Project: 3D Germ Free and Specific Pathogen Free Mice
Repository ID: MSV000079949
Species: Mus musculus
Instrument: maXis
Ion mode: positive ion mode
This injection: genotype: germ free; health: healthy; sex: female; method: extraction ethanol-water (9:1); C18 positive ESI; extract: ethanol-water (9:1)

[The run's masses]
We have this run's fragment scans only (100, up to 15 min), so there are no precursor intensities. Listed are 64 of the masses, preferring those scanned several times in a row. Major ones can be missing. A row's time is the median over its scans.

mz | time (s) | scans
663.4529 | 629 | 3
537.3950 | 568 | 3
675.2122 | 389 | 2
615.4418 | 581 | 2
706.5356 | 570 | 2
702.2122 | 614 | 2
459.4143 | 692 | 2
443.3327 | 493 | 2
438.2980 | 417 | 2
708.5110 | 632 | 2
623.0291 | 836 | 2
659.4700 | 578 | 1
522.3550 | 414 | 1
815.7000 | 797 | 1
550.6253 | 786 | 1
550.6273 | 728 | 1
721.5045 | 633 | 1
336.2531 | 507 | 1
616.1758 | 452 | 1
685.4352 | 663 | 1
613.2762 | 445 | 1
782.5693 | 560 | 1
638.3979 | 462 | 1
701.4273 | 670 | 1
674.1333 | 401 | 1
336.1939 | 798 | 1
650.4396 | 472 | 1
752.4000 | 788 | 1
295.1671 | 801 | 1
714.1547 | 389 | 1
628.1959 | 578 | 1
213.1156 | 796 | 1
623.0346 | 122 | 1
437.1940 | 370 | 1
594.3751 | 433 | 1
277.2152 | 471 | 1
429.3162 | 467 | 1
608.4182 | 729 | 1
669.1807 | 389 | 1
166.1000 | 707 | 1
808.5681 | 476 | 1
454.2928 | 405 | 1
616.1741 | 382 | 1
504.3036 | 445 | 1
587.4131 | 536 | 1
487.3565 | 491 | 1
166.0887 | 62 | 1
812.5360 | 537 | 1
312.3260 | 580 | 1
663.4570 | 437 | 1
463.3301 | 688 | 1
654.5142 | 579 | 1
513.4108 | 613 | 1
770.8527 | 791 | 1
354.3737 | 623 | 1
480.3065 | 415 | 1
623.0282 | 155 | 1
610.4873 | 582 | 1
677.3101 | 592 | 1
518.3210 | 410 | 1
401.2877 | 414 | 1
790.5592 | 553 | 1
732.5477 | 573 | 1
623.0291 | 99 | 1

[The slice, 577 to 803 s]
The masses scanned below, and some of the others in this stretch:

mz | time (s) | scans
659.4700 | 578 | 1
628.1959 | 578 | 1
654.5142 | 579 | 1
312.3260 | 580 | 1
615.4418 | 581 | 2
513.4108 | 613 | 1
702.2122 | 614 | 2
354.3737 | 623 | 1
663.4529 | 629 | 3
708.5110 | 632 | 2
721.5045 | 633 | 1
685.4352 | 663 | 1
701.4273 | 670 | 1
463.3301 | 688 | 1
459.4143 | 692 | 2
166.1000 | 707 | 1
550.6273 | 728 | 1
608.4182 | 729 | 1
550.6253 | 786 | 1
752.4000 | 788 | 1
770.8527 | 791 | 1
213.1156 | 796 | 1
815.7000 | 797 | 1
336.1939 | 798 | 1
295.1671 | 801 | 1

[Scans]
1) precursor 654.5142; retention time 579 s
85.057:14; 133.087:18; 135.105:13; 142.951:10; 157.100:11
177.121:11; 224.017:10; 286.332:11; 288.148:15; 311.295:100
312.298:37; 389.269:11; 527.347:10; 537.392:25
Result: Likely formula C34H68O10 ([M+NH4]+, ion C34H72NO10+).

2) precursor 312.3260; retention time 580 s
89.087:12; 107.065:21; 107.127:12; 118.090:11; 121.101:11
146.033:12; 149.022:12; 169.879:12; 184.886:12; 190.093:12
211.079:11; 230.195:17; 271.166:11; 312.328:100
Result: No confident formula. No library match.

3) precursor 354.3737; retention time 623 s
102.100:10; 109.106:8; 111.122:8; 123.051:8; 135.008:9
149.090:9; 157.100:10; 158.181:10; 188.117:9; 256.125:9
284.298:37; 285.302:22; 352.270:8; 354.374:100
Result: Composition C23H48NO+; not identified further. This scan alone may not settle the call.

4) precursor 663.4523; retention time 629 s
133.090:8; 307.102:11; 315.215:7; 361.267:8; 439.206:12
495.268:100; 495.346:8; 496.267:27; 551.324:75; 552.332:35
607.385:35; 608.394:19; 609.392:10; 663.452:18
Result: [M+H]+ of C42H63O4P; probably Tris(2,4-di-tert-butylphenyl)phosphate, CC(C)(C)c1ccc(OP(=O)(Oc2ccc(C(C)(C)C)cc2C(C)(C)C)Oc2ccc(C(C)(C)C)cc2C(C)(C)C)c(C(C)(C)C)c1 or a near isomer.

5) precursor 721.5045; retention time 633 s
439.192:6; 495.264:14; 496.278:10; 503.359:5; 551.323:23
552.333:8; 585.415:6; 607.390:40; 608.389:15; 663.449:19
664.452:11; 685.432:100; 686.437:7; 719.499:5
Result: Ion formula probably C44H70N2O4P+. Another ion of the same compound would help confirm this.

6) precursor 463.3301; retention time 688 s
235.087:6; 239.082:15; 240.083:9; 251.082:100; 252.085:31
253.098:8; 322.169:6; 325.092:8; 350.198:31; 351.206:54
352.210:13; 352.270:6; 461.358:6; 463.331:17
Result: Tentatively 1,4-bis(octylamino)anthracene-9,10-dione, CCCCCCCCNc1ccc(NCCCCCCCC)c2c1C(=O)c1ccccc1C2=O or a related isomer (C30H42N2O2, [M+H]+). Likely class: Anthracenes.
Annotated peaks:
235.087: C15H11N2O+
239.082: C14H11N2O2+
251.082: C15H11N2O2+
253.098: C15H13N2O2+
350.198: C22H26N2O2+•
351.206: C22H27N2O2+
463.331: C30H43N2O2+ precursor

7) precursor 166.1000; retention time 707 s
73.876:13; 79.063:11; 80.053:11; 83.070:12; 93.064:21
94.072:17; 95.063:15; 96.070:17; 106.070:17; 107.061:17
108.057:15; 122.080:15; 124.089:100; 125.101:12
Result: Precursor loses C2H2O to 124.089. No confident formula. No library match.

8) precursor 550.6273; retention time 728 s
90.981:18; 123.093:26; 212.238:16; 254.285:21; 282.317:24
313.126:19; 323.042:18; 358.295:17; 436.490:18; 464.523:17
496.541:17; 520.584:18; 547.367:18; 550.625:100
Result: Ion formula probably C38H80N+. Much of the strong signal is not assigned to this ion.

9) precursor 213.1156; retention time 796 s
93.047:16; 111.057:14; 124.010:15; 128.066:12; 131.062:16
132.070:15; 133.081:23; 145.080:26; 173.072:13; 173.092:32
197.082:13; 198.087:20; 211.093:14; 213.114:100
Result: No confident formula. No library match.

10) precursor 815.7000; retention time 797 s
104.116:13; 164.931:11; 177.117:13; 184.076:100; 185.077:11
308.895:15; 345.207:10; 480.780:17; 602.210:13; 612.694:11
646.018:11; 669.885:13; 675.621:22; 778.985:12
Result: Probably SM 42:1;O2, C47H95N2O6P, as [M+H]+.

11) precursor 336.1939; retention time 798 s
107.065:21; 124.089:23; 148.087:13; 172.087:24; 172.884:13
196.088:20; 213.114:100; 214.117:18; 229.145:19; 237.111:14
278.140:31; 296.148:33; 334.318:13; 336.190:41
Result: Small ions: 148.087 C8H10N3+. No confident formula. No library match.

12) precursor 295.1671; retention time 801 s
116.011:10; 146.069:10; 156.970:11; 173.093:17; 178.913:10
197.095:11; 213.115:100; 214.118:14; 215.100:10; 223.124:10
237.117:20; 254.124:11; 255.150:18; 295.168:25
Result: No confident formula. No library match.

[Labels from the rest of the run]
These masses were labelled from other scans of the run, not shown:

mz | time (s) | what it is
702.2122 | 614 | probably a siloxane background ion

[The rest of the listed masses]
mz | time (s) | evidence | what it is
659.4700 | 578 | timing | probably [M+Na]+ of the molecule that gives 654.5142 (C34H68O10)
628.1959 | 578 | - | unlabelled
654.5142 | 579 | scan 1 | probably C34H68O10 [M+NH4]+
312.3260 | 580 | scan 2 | unlabelled
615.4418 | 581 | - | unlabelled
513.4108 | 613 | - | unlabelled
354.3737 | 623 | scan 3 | probably C23H48NO+
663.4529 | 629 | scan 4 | likely Tris(2,4-di-tert-butylphenyl)phosphate or an isomer, C42H63O4P [M+H]+, usually a lab contaminant
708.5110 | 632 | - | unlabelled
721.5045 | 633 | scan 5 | tentatively C44H70N2O4P+
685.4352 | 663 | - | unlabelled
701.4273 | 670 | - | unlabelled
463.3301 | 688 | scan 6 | tentatively 1,4-bis(octylamino)anthracene-9,10-dione or an isomer, C30H42N2O2 [M+H]+, usually a lab contaminant
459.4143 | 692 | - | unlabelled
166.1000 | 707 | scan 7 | unlabelled
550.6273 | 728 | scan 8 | tentatively C38H80N+ (the spectrum may be mixed)
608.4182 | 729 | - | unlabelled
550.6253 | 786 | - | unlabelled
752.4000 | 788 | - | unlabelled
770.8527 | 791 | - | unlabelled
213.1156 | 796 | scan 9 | unlabelled
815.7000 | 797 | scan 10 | likely SM 42:1;O2, C47H95N2O6P [M+H]+
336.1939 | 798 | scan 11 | unlabelled
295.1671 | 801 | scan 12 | unlabelled

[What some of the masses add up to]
- At 579 s, 2 masses probably come from one molecule, C34H68O10: 654.5142 [M+NH4]+ and 659.4700 [M+Na]+.